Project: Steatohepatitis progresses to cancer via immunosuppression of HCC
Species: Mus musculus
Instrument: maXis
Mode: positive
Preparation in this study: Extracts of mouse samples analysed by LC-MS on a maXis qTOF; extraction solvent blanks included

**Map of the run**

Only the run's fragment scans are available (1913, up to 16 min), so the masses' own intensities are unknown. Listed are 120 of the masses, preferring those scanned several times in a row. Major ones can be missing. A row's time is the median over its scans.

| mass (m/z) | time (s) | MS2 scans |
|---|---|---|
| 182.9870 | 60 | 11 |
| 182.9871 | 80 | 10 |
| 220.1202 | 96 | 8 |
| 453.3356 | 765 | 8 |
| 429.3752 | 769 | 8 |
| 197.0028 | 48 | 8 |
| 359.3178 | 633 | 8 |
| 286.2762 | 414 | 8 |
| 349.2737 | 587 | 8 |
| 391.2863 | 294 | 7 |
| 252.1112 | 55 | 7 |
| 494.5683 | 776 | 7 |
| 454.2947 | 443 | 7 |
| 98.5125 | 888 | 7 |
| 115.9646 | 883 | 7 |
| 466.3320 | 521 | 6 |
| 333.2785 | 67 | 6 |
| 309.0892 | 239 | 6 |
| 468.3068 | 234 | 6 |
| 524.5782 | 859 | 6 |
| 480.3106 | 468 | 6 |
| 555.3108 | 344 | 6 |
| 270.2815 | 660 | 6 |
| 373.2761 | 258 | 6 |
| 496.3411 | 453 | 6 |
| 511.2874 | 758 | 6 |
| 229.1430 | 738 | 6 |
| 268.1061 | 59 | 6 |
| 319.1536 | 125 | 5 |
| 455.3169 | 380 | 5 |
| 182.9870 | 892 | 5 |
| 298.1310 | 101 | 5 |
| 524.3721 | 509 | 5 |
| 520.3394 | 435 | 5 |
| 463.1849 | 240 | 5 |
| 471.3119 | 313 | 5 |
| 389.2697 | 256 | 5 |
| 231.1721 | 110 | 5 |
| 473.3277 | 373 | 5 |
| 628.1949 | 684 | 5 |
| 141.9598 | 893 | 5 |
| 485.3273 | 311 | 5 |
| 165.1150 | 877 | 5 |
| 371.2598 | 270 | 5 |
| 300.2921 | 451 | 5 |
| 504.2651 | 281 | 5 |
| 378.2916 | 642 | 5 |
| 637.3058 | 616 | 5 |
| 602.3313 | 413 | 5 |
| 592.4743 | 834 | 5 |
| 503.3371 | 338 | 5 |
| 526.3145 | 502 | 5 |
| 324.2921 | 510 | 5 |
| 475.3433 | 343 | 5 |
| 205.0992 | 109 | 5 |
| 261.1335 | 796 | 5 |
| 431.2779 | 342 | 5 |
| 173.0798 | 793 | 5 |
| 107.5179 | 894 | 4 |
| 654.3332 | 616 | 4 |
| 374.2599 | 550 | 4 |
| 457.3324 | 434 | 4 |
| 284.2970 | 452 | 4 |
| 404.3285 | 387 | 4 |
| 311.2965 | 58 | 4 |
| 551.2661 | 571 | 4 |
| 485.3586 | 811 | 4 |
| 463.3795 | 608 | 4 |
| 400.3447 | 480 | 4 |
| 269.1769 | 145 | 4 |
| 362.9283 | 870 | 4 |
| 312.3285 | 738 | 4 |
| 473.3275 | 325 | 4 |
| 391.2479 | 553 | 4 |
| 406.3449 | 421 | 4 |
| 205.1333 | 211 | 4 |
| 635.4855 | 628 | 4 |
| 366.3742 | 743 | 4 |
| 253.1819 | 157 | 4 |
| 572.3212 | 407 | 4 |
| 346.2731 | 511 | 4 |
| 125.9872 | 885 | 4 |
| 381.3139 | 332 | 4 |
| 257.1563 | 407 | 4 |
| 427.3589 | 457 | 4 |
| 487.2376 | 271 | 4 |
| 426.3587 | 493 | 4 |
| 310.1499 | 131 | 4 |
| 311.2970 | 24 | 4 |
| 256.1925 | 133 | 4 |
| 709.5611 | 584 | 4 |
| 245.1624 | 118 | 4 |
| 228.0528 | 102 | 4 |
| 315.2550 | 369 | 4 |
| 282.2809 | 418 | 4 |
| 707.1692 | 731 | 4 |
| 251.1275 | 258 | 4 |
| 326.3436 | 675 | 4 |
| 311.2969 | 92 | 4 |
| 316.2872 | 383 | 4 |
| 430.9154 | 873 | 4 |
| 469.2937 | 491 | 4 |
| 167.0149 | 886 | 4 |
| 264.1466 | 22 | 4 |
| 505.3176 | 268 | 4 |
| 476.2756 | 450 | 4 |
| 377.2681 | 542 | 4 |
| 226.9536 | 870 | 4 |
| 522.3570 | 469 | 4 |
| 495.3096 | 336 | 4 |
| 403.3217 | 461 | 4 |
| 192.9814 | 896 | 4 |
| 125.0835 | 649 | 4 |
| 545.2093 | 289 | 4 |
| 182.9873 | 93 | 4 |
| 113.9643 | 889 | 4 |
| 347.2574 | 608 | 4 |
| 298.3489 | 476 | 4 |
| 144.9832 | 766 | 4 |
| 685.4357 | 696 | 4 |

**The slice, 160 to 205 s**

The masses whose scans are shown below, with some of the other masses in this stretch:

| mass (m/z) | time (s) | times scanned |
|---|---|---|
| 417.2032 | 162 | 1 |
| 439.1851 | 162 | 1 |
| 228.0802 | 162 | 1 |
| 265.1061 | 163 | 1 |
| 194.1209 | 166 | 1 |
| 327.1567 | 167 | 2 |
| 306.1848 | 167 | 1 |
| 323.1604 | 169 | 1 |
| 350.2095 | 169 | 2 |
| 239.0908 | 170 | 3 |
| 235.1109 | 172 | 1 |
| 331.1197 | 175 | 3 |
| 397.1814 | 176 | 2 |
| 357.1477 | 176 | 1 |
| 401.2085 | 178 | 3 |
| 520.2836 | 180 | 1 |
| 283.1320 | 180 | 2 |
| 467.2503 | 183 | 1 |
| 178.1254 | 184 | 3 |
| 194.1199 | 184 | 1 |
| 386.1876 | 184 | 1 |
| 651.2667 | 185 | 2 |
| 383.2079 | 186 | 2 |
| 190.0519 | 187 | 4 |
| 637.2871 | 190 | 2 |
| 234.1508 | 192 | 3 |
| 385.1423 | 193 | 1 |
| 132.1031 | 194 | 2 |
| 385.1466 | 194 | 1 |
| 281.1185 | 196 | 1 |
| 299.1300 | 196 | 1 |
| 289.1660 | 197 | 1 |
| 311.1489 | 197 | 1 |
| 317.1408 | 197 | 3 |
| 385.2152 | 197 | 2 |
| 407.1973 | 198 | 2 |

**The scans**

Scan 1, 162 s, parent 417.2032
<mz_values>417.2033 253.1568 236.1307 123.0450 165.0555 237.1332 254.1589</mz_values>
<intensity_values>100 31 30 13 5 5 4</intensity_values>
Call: Ion C22H29N2O6+, likely [M+H]+ of C22H28N2O6; structure open.
Ranked candidates for C22H28N2O6 [M+H]+:
- O=C(CCc1ccc(O)c(O)c1)NCCCCNC(=O)CCc1ccc(O)c(O)c1 (in silico) (0.21)
- O=C(CCc1ccc(O)cc1O)NCCCCNC(=O)CCc1ccc(O)cc1O (0.04)
- not listed (0.75)
Assigned peaks:
- 123.0450 C7H7O2+
- 165.0555 C9H9O3+
- 417.2033 C22H29N2O6+ precursor

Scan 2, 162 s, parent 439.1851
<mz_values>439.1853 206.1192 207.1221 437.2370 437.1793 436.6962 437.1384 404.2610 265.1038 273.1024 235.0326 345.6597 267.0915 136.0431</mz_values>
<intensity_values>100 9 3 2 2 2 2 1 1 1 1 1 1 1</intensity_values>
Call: Elutes with scan 1, and together they fit one molecule, C22H28N2O6, as [M+H]+ there and [M+Na]+ here. From this scan alone: Tentative composition C24H27N2O6+. This scan alone may not settle the call.
Assigned peaks:
- 206.1192 C12H16NO2+
- 235.0326 C10H7N2O5+
- 265.1038 C21H13+
- 273.1024 C18H13N2O+ (C6H14O5 lost)
- 439.1853 C24H27N2O6+ precursor

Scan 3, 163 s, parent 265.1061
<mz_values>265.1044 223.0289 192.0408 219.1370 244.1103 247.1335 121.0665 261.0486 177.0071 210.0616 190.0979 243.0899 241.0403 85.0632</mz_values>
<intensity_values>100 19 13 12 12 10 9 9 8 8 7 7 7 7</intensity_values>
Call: Tentative composition C12H18NaO5+. This ion alone may not settle the call.

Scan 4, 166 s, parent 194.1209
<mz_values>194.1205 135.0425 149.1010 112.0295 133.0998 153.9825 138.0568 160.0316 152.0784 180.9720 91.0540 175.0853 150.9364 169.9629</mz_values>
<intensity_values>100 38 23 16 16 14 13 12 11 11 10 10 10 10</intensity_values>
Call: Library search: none. Formula: undetermined. Precursor loses C4H8 to 138.0568.

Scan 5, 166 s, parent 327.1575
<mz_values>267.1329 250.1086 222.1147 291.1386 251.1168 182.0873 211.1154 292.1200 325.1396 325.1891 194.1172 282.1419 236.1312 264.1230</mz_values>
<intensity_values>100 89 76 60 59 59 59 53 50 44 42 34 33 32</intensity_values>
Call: Tentative composition C15H23N2O6+. This scan alone may not settle the call.

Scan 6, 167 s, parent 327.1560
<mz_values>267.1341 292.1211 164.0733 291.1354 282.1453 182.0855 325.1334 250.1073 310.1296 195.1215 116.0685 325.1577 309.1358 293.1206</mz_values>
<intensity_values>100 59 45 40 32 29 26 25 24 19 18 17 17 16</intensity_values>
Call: Tentative composition C15H23N2O6+. This scan alone may not settle the call.

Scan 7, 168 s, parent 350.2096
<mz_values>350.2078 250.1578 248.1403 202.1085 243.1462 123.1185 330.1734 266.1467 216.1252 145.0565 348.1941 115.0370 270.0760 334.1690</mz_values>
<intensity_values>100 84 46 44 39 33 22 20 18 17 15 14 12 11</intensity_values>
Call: Ion C18H28N3O4+, likely [M+H]+ of C18H27N3O4; structure open. This scan alone may not settle the call.
Ranked candidates for C18H27N3O4 [M+H]+:
- Leu-Ala-Phe, CC(C)CC(N)C(=O)NC(C)C(=O)NC(Cc1ccccc1)C(=O)O (0.10)
- Ala-Leu-Phe, CC(C)CC(NC(=O)C(C)N)C(=O)NC(Cc1ccccc1)C(=O)O (0.09)
- Ile-Ala-Phe, CCC(C)C(N)C(=O)NC(C)C(=O)NC(Cc1ccccc1)C(=O)O (0.07)
- Ala-Ile-Phe, CCC(C)C(NC(=O)C(C)N)C(=O)NC(Cc1ccccc1)C(=O)O (0.05)
- not listed (0.69)
Assigned peaks:
- 202.1085 C9H16NO4+ (C9H12N2 lost)
- 248.1403 C13H18N3O2+ (C5H10O2 lost)
- 350.2078 C18H28N3O4+ precursor

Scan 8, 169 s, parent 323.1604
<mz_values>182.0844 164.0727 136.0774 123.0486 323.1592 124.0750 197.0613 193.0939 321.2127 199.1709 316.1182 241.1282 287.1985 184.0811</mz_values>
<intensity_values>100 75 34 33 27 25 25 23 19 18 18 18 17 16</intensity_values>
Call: Tentative composition C16H23N2O5+. This scan alone may not settle the call. Much of the strong signal is not assigned to this ion.

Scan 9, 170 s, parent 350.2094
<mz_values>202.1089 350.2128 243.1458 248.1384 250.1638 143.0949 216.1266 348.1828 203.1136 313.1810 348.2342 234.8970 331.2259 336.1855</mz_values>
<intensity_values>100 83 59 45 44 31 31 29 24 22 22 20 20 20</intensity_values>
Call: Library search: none. Tentative formulas, best first: C16H33NO5P+, score 0.27.

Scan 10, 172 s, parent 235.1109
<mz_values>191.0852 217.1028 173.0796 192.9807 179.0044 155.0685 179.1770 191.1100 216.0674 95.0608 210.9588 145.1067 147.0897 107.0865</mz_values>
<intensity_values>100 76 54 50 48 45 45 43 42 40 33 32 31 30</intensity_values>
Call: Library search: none. Formula: undetermined. Fragments with one fitting formula: 107.0865 C8H11+.

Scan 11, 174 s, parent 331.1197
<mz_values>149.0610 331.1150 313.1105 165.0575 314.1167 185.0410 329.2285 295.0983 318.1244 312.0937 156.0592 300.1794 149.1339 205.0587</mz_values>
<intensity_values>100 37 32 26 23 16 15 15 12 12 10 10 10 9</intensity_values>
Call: The ion is C18H19O6+. This scan alone may not settle the call.
Assigned peaks:
- 149.0610 C9H9O2+ (C9H10O4 lost)
- 295.0983 C18H15O4+ (2 H2O lost)
- 331.1150 C18H19O6+ precursor

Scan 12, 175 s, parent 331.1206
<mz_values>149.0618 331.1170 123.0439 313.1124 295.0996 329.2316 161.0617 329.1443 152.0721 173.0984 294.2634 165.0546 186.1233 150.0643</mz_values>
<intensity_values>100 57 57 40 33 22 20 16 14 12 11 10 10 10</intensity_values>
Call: Tentative composition C18H19O6+. This scan alone may not settle the call.

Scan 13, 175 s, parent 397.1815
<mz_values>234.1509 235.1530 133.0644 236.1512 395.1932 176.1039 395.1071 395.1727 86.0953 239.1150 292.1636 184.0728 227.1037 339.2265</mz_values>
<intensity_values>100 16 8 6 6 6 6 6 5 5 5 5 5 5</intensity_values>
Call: Tentative composition C19H29N2O5S+. This scan alone may not settle the call.
Assigned peaks:
- 86.0953 C5H12N+
- 133.0644 C9H9O+

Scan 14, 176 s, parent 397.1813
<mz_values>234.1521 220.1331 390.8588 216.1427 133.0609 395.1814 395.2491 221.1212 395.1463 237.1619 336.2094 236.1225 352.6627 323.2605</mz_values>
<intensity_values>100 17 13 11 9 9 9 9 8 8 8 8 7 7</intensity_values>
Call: Tentative composition C19H29N2O5S+. This scan alone may not settle the call.
Assigned peaks:
- 133.0609 C4H9N2O3+
- 216.1427 C11H22NOS+ (C8H7NO4 lost)
- 220.1331 C13H18NO2+ (C6H11NO3S lost)
- 221.1212 C10H21O3S+ (C9H8N2O2 lost)
- 234.1521 C11H24NO2S+ (C8H5NO3 lost)

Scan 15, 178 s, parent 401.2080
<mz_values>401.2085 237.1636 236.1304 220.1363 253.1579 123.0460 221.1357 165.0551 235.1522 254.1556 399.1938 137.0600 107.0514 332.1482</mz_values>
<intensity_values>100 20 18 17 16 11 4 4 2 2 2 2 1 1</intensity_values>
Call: Ion C22H29N2O5+, likely [M+H]+ of C22H28N2O5; structure open. Class: Phenols.
Ranked candidates for C22H28N2O5 [M+H]+:
- O=C(CCc1ccc(O)cc1)NCCCCNC(=O)CCc1ccc(O)c(O)c1 (in silico) (0.22)
- not listed (0.78)
Assigned peaks:
- 137.0600 C8H9O2+
- 165.0551 C9H9O3+
- 235.1522 C11H23O5+ (C11H6N2 lost)
- 237.1636 C18H21+ (C4H8N2O5 lost)
- 253.1579 C18H21O+ (C4H8N2O4 lost)
- 254.1556 C17H20NO+ (C5H9NO4 lost)
- 332.1482 C18H22NO5+ (C4H7N lost)
- 401.2085 C22H29N2O5+ precursor

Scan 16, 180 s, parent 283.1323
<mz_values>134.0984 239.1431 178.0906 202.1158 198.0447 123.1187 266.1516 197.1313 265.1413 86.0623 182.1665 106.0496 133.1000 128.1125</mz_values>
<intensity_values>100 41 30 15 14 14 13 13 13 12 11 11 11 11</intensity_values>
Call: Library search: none. Formula: undetermined. Precursor loses CO2 to 239.1431, C3H2O3 to 197.1313. Fragments with one fitting formula: 106.0496 C3H8NO3+.

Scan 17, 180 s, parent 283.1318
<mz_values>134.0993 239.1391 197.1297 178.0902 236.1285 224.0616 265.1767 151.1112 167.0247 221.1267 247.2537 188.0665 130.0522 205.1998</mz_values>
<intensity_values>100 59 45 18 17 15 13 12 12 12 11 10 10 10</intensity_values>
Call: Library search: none. Formula: undetermined. Precursor loses C3H2O3 to 197.1297.

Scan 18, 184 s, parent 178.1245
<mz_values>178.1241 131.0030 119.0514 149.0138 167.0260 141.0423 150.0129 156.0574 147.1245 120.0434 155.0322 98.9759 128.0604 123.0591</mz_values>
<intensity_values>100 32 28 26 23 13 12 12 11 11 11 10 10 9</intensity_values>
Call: Tentative composition C11H16NO+. This scan alone may not settle the call. Much of the strong signal is not assigned to this ion.

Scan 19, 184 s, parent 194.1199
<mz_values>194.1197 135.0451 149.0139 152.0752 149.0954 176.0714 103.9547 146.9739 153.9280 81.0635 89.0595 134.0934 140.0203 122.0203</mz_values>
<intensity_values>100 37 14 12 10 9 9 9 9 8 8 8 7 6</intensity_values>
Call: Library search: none. Formula: undetermined. Precursor loses C3H9N to 135.0451. Fragments with one fitting formula: 89.0595 C4H9O2+. Possible markers: 89.0595 (polyethylene glycol unit).

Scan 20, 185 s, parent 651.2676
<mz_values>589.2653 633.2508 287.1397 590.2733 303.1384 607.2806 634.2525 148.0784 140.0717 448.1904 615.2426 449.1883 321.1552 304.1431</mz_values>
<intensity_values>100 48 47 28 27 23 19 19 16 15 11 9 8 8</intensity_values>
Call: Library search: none. Formula: undetermined. Precursor loses 2 H2O to 615.2426, CO2 to 607.2806, C8H13NO5 to 448.1904.

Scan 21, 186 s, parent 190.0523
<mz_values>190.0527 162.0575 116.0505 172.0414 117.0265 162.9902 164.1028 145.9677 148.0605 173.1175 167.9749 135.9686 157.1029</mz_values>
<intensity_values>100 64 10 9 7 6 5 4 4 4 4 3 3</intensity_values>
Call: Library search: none. Tentative formulas, best first: C7H12NO3S+, score 0.20. Precursor loses H2O to 172.0414, CO to 162.0575, C2H2O3 to 116.0505.

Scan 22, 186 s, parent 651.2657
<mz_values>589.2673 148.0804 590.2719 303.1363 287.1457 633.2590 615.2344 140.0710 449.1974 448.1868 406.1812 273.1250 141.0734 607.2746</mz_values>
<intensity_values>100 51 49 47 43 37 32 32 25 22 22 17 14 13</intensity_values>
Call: Ion C31H38F3N4O8+; neutral C31H37F3N4O8, RDBE 14; structure open.
Assigned peaks:
- 607.2746 C30H38F3N4O6+ (CO2 lost)
- 633.2590 C31H36F3N4O7+ (H2O lost)

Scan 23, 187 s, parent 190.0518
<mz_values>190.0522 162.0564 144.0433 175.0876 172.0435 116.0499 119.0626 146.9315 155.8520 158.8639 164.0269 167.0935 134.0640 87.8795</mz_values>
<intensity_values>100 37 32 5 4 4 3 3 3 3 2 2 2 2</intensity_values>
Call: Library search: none. Tentative formulas, best first: C10H8NO3+, score 0.78. The first would be C10H7NO3 as [M+H]+. Under C10H8NO3+: fragment formulas: 162.0564 C9H8NO2+, 144.0433 C9H6NO+, 116.0499 C8H6N+. Precursor loses CO to 162.0564.

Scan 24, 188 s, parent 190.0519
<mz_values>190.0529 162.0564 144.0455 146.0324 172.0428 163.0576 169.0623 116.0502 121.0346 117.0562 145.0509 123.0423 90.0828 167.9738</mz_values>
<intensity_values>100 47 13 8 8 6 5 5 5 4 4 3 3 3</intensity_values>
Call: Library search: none. Tentative formulas, best first: C7H12NO3S+, score 0.27. Precursor loses CO to 162.0564, CH2O2 to 144.0455, C2H2O3 to 116.0502.

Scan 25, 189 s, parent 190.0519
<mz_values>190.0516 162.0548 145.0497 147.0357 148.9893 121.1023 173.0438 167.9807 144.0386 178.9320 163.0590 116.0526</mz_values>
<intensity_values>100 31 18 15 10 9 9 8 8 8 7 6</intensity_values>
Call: Tentative composition C10H8NO3+. This scan alone may not settle the call.

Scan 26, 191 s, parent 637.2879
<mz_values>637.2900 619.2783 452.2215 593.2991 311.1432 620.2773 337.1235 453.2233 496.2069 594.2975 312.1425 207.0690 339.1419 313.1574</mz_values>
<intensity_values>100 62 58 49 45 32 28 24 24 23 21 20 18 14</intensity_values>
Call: Ion C33H41N4O9+, likely [M+H]+ of C33H40N4O9; structure open. This scan alone may not settle the call.
Assigned peaks:
- 593.2991 C32H41N4O7+ (CO2 lost)
- 619.2783 C33H39N4O8+ (H2O lost)
- 637.2900 C33H41N4O9+ precursor

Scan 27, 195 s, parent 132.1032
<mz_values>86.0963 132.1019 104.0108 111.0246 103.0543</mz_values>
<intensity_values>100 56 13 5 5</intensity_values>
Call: Tentatively Leucine, CC(C)CC(N)C(=O)O or a related isomer (C6H13NO2, [M+H]+). Class: Carboxylic acids and derivatives. This scan alone may not settle the call.
Assigned peaks:
- 86.0963 C5H12N+ (CH2O2 lost)
- 132.1019 C6H14NO2+ precursor

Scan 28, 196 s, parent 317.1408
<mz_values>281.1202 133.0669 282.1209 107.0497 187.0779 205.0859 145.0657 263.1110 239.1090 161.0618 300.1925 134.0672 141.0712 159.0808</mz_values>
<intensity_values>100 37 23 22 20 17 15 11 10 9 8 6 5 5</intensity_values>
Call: Tentative composition C18H21O5+. This scan alone may not settle the call.

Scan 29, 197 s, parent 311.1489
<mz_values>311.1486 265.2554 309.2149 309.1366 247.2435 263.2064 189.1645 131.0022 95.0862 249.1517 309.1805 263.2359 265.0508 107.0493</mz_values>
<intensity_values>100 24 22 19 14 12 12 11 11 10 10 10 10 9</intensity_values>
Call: Tentative composition C14H24NaO6+. This ion alone may not settle the call.

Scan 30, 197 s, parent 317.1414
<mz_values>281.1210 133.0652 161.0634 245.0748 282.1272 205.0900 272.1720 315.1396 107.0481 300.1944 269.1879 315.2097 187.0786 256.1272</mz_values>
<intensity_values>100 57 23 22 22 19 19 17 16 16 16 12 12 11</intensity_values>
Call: Tentative composition C18H21O5+. This scan alone may not settle the call.

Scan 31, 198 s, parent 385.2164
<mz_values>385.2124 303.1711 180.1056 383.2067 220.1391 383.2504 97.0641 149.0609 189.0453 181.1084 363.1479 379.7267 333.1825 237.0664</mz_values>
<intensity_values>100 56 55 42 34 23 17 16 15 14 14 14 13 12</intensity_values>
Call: Tentative composition C22H29N2O4+. This scan alone may not settle the call.

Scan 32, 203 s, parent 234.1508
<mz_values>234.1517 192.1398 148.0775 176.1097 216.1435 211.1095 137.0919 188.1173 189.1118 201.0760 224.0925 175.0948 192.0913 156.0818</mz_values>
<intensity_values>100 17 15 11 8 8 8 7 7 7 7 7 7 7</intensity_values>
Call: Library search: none. Tentative formulas, best first: C11H24NO2S+, score 0.23. Precursor loses C2H2O to 192.1398.

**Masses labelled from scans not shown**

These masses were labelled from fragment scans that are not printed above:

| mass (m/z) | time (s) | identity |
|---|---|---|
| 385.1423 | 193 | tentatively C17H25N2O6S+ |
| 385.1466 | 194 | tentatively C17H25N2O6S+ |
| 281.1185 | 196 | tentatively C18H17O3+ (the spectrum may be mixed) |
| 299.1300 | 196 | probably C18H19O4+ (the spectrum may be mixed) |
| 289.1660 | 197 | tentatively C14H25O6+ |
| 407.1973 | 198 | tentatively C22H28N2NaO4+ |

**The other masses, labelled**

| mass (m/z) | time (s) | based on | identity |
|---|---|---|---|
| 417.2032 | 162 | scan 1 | probably C22H28N2O6 [M+H]+ |
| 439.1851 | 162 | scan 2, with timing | tentatively C24H27N2O6+, though it may just be [M+Na]+ of the molecule that gives 417.2032 (C22H28N2O6) |
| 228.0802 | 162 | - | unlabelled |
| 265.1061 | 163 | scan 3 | tentatively C12H18NaO5+ |
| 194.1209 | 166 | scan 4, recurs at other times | unlabelled (perhaps background, or a peak's tail) |
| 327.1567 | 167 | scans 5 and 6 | tentatively C15H23N2O6+ |
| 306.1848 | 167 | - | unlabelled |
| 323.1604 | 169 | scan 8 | tentatively C16H23N2O5+ (the spectrum may be mixed) |
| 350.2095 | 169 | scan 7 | probably C18H27N3O4 [M+H]+ |
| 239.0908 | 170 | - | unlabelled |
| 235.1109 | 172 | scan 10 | unlabelled |
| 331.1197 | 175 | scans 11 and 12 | probably C18H19O6+ |
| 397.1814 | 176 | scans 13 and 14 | tentatively C19H29N2O5S+ |
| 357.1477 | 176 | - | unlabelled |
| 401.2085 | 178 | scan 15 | probably C22H28N2O5 [M+H]+ |
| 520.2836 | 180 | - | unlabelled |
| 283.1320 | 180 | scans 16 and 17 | unlabelled |
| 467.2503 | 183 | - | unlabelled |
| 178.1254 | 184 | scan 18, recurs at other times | tentatively C11H16NO+ (the spectrum may be mixed) (perhaps background, or a peak's tail) |
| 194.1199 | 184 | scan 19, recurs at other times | unlabelled (perhaps background, or a peak's tail) |
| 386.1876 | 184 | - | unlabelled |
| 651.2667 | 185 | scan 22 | C31H38F3N4O8+ |
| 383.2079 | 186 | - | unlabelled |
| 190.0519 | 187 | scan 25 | tentatively C10H8NO3+ |
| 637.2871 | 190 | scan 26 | probably C33H40N4O9 [M+H]+ |
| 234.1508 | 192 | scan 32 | unlabelled |
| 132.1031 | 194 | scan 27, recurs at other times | tentatively Leucine or an isomer, C6H13NO2 [M+H]+ (perhaps background, or a peak's tail) |
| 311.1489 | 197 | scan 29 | tentatively C14H24NaO6+ |
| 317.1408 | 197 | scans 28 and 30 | tentatively C18H21O5+ |
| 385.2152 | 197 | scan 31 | tentatively C22H29N2O4+ |